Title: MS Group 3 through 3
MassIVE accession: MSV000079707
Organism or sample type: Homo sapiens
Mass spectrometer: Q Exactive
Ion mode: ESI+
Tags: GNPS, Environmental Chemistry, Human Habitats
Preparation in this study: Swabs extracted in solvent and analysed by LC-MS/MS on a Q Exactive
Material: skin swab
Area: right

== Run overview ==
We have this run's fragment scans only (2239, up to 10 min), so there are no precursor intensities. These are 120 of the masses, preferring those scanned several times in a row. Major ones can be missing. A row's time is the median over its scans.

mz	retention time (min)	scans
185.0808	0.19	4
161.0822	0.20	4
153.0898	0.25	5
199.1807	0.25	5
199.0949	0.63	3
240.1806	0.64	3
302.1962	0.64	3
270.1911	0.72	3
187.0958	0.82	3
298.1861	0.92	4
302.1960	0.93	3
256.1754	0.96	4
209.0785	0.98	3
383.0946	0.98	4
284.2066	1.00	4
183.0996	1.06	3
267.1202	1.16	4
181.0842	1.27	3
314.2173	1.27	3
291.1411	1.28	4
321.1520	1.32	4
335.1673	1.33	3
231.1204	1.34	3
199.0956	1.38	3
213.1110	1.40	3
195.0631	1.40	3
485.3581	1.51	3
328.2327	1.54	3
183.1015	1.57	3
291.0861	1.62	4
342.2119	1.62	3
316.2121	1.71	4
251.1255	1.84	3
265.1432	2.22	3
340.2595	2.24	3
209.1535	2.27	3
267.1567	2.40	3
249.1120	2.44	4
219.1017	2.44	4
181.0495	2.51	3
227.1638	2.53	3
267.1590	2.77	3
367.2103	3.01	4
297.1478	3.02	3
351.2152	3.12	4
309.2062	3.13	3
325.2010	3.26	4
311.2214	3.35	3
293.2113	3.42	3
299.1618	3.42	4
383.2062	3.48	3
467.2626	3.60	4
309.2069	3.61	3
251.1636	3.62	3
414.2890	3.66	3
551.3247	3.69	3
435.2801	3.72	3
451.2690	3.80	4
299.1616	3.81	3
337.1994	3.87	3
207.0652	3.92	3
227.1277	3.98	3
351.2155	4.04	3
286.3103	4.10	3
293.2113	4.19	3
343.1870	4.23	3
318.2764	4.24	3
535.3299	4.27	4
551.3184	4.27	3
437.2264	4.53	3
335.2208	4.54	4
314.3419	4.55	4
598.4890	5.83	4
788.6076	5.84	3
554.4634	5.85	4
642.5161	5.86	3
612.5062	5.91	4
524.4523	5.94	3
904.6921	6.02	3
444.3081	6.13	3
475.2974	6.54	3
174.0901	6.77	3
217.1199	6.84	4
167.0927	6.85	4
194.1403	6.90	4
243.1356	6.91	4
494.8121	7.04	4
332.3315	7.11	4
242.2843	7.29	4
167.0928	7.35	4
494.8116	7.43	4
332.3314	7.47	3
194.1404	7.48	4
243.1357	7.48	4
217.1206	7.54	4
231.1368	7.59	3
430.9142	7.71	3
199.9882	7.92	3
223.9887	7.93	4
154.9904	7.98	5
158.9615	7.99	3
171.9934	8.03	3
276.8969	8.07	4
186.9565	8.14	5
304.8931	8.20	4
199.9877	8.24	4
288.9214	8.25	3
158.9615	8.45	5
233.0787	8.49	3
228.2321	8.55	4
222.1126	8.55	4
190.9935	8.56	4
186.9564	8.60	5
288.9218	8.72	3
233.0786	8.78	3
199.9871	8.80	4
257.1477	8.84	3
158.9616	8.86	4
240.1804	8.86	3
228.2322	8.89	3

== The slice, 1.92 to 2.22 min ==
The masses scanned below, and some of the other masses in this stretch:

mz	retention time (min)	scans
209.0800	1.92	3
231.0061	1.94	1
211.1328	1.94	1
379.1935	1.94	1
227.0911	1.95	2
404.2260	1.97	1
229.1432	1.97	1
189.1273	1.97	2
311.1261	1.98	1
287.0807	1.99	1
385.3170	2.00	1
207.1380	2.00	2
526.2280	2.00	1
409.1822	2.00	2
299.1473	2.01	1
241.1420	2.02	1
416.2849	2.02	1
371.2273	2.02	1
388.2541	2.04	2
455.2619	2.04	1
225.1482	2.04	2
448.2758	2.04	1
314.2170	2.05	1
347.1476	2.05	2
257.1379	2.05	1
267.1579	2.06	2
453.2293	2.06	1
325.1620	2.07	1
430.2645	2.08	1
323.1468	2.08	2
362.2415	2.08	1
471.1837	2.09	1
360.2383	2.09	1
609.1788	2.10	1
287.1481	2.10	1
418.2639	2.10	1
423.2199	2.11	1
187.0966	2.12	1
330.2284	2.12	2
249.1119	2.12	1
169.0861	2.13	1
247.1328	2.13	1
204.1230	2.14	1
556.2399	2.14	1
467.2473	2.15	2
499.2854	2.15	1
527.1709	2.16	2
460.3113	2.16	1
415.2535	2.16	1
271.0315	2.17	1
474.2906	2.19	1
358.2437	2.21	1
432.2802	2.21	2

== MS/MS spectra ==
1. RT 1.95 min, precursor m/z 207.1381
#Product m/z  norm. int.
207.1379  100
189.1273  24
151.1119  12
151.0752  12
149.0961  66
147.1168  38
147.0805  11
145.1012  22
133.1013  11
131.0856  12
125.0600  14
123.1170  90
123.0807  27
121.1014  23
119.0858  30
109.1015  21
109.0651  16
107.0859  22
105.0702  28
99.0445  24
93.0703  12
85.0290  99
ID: Composition C13H19O2+; not identified further. (p = 0.99).
Assigned peaks:
- 207.1379 precursor
- 189.1273 C13H17O+ (loss of H2O)
- 151.1119 C10H15O+ (loss of C3H4O)
- 151.0752 C9H11O2+ (loss of C4H8)
- 149.0961 C10H13O+ (loss of C3H6O)
- 147.1168 C11H15+ (loss of C2H4O2)
- 147.0805 C10H11O+ (loss of C3H8O)
- 145.1012 C11H13+ (loss of C2H6O2)
- 131.0856 C10H11+ (loss of C3H8O2)
- 125.0600 C7H9O2+ (loss of C6H10)
- 123.1170 C9H15+ (loss of C4H4O2)
- 123.0807 C8H11O+ (loss of C5H8O)
- 121.1014 C9H13+ (loss of C4H6O2)
- 119.0858 C9H11+ (loss of C4H8O2)
- 109.1015 C8H13+ (loss of C5H6O2)
- 109.0651 C7H9O+ (loss of C6H10O)
- 107.0859 C8H11+
- 105.0702 C8H9+
- 99.0445 C5H7O2+
- 93.0703 C7H9+
- 85.0290 C4H5O2+

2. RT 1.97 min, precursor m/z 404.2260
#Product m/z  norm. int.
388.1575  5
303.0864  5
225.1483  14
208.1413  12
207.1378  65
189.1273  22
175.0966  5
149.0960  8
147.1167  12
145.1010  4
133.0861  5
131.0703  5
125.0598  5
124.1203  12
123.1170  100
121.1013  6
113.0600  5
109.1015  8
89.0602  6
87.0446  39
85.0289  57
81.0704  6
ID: Tentatively CC(=O)C=C(O)C1=C(C)CC(OC2OC(CO)C(O)C(O)C2O)CC1(C)C or a related isomer (C19H30O8, [M+NH4]+). (p = 0.51).
Assigned peaks:
- 225.1483 C13H21O3+
- 207.1378 C13H19O2+
- 189.1273 C13H17O+
- 175.0966 C8H15O4+
- 149.0960 C10H13O+
- 147.1167 C11H15+
- 145.1010 C11H13+
- 131.0703 C6H11O3+
- 125.0598 C7H9O2+
- 123.1170 C9H15+
- 121.1013 C9H13+
- 113.0600 C6H9O2+
- 109.1015 C8H13+
- 89.0602 C4H9O2+
- 87.0446 C4H7O2+
- 85.0289 C4H5O2+
- 81.0704 C6H9+
Chance of each structure for C19H30O8 [M+NH4]+:
- CC(=O)C=C(O)C1=C(C)CC(OC2OC(CO)C(O)C(O)C2O)CC1(C)C 0.30
- CC(=O)C=CC12OC1(C)CC(OC1OC(CO)C(O)C(O)C1O)CC2(C)C 0.05
- Citroside A, CC(=O)C=C=C1C(C)(C)CC(O)CC1(C)OC1OC(CO)C(O)C(O)C1O 0.04
- other 0.61

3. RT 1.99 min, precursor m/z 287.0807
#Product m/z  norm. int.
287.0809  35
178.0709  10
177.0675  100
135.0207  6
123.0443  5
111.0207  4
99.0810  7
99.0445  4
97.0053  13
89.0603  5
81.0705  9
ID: Tentatively CCC1(COP(C)(=O)OC)COP(C)(=O)OC1 or a related isomer (C9H20O6P2, [M+H]+). (p = 0.51).
Assigned peaks:
- 287.0809 precursor
- 177.0675 C7H14O3P+
- 135.0207 C4H8O3P+
- 123.0443 C7H7O2+
- 99.0810 C6H11O+
- 99.0445 C5H7O2+
- 97.0053 CH6O3P+
- 89.0603 C4H9O2+
- 81.0705 C6H9+
Chance of each structure for C9H20O6P2 [M+H]+:
- CCC1(COP(C)(=O)OC)COP(C)(=O)OC1 0.38
- COP1(=O)OC(C)(P(=O)(OC)OC)CC1(C)C 0.06
- other 0.56

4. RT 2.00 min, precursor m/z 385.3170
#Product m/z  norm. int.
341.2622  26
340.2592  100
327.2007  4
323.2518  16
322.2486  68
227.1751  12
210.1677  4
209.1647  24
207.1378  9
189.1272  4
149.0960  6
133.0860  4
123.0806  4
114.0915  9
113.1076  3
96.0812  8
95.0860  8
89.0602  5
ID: Ranked ion formulas (unconfirmed): C20H41N4O3+ 0.23. Losses from the precursor: C2H7N to 340.2592. Fragments with one fitting formula: 114.0915 C6H12NO+, 96.0812 C6H10N+, 95.0860 C7H11+.

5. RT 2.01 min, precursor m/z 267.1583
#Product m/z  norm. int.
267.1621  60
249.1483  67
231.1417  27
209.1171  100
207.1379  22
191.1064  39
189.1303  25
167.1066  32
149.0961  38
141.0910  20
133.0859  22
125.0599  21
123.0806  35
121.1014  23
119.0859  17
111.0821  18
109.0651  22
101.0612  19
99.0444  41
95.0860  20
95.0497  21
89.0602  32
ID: Composition C15H23O4+; not identified further. (p = 1.00).
Assigned peaks:
- 267.1621 precursor
- 249.1483 C15H21O3+ (loss of H2O)
- 209.1171 C12H17O3+ (loss of C3H6O)
- 207.1379 C13H19O2+ (loss of C2H4O2)
- 191.1064 C12H15O2+ (loss of C3H8O2)
- 167.1066 C10H15O2+
- 149.0961 C10H13O+
- 141.0910 C8H13O2+
- 125.0599 C7H9O2+
- 123.0806 C8H11O+
- 121.1014 C9H13+
- 119.0859 C9H11+
- 109.0651 C7H9O+
- 99.0444 C5H7O2+
- 95.0860 C7H11+
- 95.0497 C6H7O+

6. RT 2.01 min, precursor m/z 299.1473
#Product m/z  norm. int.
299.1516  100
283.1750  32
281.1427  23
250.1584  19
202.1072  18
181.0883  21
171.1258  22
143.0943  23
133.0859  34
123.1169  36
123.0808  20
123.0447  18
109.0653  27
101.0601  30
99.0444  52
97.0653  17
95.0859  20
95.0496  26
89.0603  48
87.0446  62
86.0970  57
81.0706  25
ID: Fragments with one fitting formula: 123.1169 C9H15+, 123.0808 C8H11O+, 109.0653 C7H9O+, 101.0601 C5H9O2+, 99.0444 C5H7O2+, 97.0653 C6H9O+, 95.0859 C7H11+, 95.0496 C6H7O+, 89.0603 C4H9O2+, 87.0446 C4H7O2+, 86.0970 C5H12N+, 81.0706 C6H9+.

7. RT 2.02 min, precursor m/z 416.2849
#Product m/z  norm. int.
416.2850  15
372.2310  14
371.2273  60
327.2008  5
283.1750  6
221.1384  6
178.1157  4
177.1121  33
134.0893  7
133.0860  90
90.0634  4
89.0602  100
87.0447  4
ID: Likely formula C18H38O9 ([M+NH4]+, ion C18H42NO9+). (p = 0.84). Likely class: Organooxygen compounds.
Assigned peaks:
- 416.2850 precursor
- 371.2273 C16H35O9+ (loss of C2H7N)
- 327.2008 C14H31O8+ (loss of C4H11NO)
- 283.1750 C12H27O7+
- 221.1384 C10H21O5+
- 177.1121 C8H17O4+
- 89.0602 C4H9O2+
Chance of each structure for C18H38O9 [M+NH4]+:
- 3,6,9,12,15,18,21,24-octaoxahexacosan-1-ol, CCOCCOCCOCCOCCOCCOCCOCCOCCO 0.41
- other 0.59

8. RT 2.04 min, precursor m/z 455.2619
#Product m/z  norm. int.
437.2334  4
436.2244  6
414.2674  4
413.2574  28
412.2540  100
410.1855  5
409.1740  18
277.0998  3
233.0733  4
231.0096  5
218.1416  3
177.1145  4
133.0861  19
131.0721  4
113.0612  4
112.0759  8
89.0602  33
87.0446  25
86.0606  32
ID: Fragments with one fitting formula: 112.0759 C6H10NO+, 89.0602 C4H9O2+, 87.0446 C4H7O2+, 86.0606 C4H8NO+.

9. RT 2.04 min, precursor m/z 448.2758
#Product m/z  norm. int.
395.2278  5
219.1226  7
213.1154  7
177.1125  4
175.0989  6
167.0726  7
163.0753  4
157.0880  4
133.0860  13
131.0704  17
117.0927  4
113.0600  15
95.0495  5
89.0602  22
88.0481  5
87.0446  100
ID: Ion formula probably C18H42NO11+. (p = 0.66).
Assigned peaks:
- 395.2278 C18H35O9+ (loss of 2 H2O + NH3)
- 219.1226 C10H19O5+
- 177.1125 C8H17O4+
- 163.0753 C10H11O2+
- 131.0704 C6H11O3+
- 113.0600 C6H9O2+
- 95.0495 C6H7O+
- 89.0602 C4H9O2+
- 87.0446 C4H7O2+

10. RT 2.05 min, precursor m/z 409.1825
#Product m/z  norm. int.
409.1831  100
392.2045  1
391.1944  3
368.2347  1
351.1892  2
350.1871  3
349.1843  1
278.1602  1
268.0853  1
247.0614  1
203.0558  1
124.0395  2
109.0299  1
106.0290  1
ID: Comes out with scan 2, and the two masses fit one molecule, C19H30O8, as [M+NH4]+ there and [M+Na]+ here. Without that clue: Ion formula probably C16H34KO9+. Another ion of the same compound would help confirm this.

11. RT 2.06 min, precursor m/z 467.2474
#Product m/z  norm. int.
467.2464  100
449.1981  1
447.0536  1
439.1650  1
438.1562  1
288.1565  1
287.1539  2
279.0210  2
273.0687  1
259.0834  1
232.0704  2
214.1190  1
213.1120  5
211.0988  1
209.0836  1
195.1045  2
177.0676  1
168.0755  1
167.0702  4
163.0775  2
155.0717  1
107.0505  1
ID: Ion formula probably C19H40NaO11+. Another ion of the same compound would help confirm this.

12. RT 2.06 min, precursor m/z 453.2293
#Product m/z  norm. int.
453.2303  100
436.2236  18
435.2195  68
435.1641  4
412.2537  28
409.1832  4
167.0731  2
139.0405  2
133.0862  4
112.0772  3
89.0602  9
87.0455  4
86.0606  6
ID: Losses from the precursor: H2O to 435.2195. Fragments with one fitting formula: 89.0602 C4H9O2+, 86.0606 C4H8NO+.

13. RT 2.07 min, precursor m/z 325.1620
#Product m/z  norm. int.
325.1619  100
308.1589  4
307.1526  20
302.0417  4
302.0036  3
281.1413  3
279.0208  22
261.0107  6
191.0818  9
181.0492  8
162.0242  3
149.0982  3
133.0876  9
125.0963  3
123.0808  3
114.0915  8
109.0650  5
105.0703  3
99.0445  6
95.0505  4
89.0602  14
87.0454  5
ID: Ion formula probably C15H26NaO6+. A better scan would help confirm this.

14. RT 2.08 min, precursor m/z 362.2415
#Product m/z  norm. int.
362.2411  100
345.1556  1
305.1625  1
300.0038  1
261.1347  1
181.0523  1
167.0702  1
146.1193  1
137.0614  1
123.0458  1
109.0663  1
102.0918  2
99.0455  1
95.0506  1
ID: Ion formula probably C18H33N3NaO3+. Another ion of the same compound would help confirm this.

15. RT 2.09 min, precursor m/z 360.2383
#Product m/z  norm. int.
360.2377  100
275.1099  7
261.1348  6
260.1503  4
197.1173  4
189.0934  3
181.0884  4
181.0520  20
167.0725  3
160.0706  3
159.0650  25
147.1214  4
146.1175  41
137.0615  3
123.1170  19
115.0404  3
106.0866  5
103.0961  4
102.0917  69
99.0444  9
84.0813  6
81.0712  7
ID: Ion formula probably C18H34NO6+. This spectrum alone may not be enough to confirm it. (p = 0.61).
Assigned peaks:
- 360.2377 precursor
- 261.1348 C12H21O6+ (loss of C6H13N)
- 260.1503 C12H22NO5+
- 197.1173 C11H17O3+
- 159.0650 C7H11O4+
- 123.1170 C9H15+
- 99.0444 C5H7O2+

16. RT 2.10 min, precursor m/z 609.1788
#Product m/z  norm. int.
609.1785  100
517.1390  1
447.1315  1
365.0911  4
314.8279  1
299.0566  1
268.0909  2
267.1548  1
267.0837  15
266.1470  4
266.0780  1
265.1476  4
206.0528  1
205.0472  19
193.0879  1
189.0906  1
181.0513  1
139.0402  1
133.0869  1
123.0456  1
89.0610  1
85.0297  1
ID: Likely formula C26H34O15 ([M+Na]+, ion C26H34NaO15+). A better scan would help confirm this. (p = 0.90).
Assigned peaks:
- 609.1785 precursor
- 267.0837 C11H16NaO6+
- 205.0472 C9H10NaO4+
Chance of each structure for C26H34O15 [M+Na]+:
- COc1cc(C(=O)OCC2OC(OC(CO)C(O)c3cc(OC)c(O)c(OC)c3)C(O)C(O)C2O)cc(OC)c1O 0.18
- COc1cc(C(=O)OCC2OC(Oc3c(OC)cc(C(O)C(O)CO)cc3OC)C(O)C(O)C2O)cc(OC)c1O (in silico) 0.12
- other 0.70

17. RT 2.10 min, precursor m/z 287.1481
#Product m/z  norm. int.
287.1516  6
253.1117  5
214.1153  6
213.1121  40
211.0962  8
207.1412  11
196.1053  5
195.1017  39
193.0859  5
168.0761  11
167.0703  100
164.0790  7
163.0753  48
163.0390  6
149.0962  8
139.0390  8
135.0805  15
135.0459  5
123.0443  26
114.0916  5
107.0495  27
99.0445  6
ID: Likely formula C14H22O6 ([M+H]+, ion C14H23O6+). (p = 0.88).
Assigned peaks:
- 287.1516 precursor
- 213.1121 C11H17O4+ (loss of C3H6O2)
- 211.0962 C11H15O4+ (loss of C3H8O2)
- 195.1017 C11H15O3+ (loss of C3H8O3)
- 193.0859 C11H13O3+
- 167.0703 C9H11O3+
- 149.0962 C10H13O+
- 139.0390 C7H7O3+
- 135.0805 C9H11O+
- 123.0443 C7H7O2+
- 107.0495 C7H7O+
- 99.0445 C5H7O2+
Chance of each structure for C14H22O6 [M+H]+:
- COc1cc(CCCO)cc(OC)c1OC(CO)CO 0.14
- other 0.86

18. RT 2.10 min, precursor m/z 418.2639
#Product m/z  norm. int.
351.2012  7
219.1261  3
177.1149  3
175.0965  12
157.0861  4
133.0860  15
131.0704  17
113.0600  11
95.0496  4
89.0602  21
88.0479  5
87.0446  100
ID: Tentatively COC(O)COCCOCCOCCOCCOCCOCCOCCO or a related isomer (C17H36O10, [M+NH4]+). (p = 0.51).
Assigned peaks:
- 351.2012 C16H31O8+
- 175.0965 C8H15O4+
- 131.0704 C6H11O3+
- 113.0600 C6H9O2+
- 89.0602 C4H9O2+
- 87.0446 C4H7O2+
Chance of each structure for C17H36O10 [M+NH4]+:
- COC(O)COCCOCCOCCOCCOCCOCCOCCO 0.17
- other 0.83

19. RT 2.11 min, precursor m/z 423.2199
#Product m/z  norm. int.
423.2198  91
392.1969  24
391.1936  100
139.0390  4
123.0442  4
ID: Elutes with scan 18, and together they fit one molecule, C17H36O10, as [M+NH4]+ there and [M+Na]+ here. That would make the ion C17H36NaO10+.
Assigned peaks:
- 423.2198 precursor
- 391.1936 C16H32NaO9+ (loss of CH4O)
- 139.0390 C7H7O3+

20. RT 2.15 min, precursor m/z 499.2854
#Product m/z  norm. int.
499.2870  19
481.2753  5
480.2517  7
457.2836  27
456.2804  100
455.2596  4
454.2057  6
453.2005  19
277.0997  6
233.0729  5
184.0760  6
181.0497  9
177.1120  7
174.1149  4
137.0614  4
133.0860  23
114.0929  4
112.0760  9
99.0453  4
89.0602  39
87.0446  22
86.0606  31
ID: Losses from the precursor: HNCO to 456.2804. Fragments with one fitting formula: 112.0760 C6H10NO+, 89.0602 C4H9O2+, 87.0446 C4H7O2+, 86.0606 C4H8NO+.

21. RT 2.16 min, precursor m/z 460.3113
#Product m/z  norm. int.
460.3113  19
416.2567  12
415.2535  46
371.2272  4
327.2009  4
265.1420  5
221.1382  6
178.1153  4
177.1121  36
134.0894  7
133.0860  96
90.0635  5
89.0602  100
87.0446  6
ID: Tentatively PEG-10EO, CCOCCOCCOCCOCCOCCOCCOCCOCCOCCO (C20H42O10, [M+NH4]+). (p = 0.55).
Assigned peaks:
- 460.3113 precursor
- 415.2535 C18H39O10+ (loss of C2H7N)
- 327.2009 C14H31O8+
- 221.1382 C10H21O5+
- 177.1121 C8H17O4+
- 89.0602 C4H9O2+
- 87.0446 C4H7O2+
Chance of each structure for C20H42O10 [M+NH4]+:
- PEG-10EO, CCOCCOCCOCCOCCOCCOCCOCCOCCOCCO 0.55
- other 0.45

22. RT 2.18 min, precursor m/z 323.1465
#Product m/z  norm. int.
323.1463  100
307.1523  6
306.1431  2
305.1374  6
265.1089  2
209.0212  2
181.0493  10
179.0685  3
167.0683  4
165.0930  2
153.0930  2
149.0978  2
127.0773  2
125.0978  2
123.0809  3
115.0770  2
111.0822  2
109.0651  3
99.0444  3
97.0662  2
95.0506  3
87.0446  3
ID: Ion formula probably C15H24NaO6+. This spectrum alone may not be enough to confirm it.

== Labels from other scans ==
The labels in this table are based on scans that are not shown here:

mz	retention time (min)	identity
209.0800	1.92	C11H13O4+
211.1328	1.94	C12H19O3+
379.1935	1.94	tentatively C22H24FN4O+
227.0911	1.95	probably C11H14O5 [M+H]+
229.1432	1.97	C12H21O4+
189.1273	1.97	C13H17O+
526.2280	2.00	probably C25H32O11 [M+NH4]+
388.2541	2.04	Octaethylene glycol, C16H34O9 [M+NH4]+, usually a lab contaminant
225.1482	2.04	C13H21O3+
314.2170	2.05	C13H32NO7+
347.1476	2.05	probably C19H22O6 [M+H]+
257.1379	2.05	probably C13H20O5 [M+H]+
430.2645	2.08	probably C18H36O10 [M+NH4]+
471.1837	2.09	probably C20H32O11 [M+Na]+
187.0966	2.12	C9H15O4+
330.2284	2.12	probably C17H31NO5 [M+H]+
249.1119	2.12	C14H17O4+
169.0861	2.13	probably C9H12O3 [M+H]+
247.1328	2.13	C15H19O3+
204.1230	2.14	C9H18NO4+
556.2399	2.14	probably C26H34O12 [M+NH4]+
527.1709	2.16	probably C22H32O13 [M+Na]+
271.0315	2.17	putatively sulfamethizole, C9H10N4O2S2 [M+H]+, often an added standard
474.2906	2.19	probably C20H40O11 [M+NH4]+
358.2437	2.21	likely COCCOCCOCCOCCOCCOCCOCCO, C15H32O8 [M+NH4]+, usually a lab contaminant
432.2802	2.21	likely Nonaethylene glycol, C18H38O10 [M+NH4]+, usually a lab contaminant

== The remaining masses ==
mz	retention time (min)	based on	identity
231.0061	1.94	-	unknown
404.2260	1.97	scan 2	tentatively CC(=O)C=C(O)C1=C(C)CC(OC2OC(CO)C(O)C(O)C2O)CC1(C)C or an isomer, C19H30O8 [M+NH4]+
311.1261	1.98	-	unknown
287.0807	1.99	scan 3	tentatively CCC1(COP(C)(=O)OC)COP(C)(=O)OC1 or an isomer, C9H20O6P2 [M+H]+, usually a lab contaminant
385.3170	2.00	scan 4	unknown
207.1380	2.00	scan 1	C13H19O2+
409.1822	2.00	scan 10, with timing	probably [M+K]+ of the molecule that gives 388.2541 (Octaethylene glycol), usually a lab contaminant
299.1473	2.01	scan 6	unknown
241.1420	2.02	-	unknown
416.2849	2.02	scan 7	probably C18H38O9 [M+NH4]+, in a PEG-type series, so probably a contaminant
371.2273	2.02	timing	probably [M+H]+ of the molecule that gives 388.2541 (Octaethylene glycol), usually a lab contaminant
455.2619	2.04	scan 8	unknown
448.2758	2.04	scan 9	tentatively C18H42NO11+
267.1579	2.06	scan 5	C15H23O4+
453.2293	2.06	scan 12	unknown
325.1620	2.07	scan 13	tentatively C15H26NaO6+
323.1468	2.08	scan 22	tentatively C15H24NaO6+
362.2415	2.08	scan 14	tentatively C18H33N3NaO3+
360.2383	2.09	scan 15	tentatively C18H34NO6+
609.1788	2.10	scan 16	probably C26H34O15 [M+Na]+
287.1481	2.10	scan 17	probably C14H22O6 [M+H]+
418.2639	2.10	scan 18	tentatively COC(O)COCCOCCOCCOCCOCCOCCOCCO or an isomer, C17H36O10 [M+NH4]+, usually a lab contaminant
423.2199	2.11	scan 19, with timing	probably [M+Na]+ of the molecule that gives 418.2639 (tentatively COC(O)COCCOCCOCCOCCOCCOCCOCCO or an isomer), usually a lab contaminant
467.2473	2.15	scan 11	tentatively C19H40NaO11+, in a PEG-type series, so probably a contaminant
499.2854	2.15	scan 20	unknown
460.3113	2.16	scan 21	tentatively PEG-10EO, C20H42O10 [M+NH4]+, usually a lab contaminant
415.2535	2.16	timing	probably [M+H]+ of the molecule that gives 432.2802 (likely Nonaethylene glycol), usually a lab contaminant

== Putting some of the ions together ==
- At 2.04 min, 3 masses probably come from one molecule, Octaethylene glycol (C16H34O9), usually a lab contaminant: 388.2541 [M+NH4]+, 371.2273 [M+H]+ and 409.1822 [M+K]+.
- At 2.10 min, 2 masses probably come from one molecule, tentatively COC(O)COCCOCCOCCOCCOCCOCCOCCO or an isomer (C17H36O10), usually a lab contaminant: 418.2639 [M+NH4]+ and 423.2199 [M+Na]+.
- At 2.21 min, 2 masses probably come from one molecule, likely Nonaethylene glycol (C18H38O10), usually a lab contaminant: 432.2802 [M+NH4]+ and 415.2535 [M+H]+.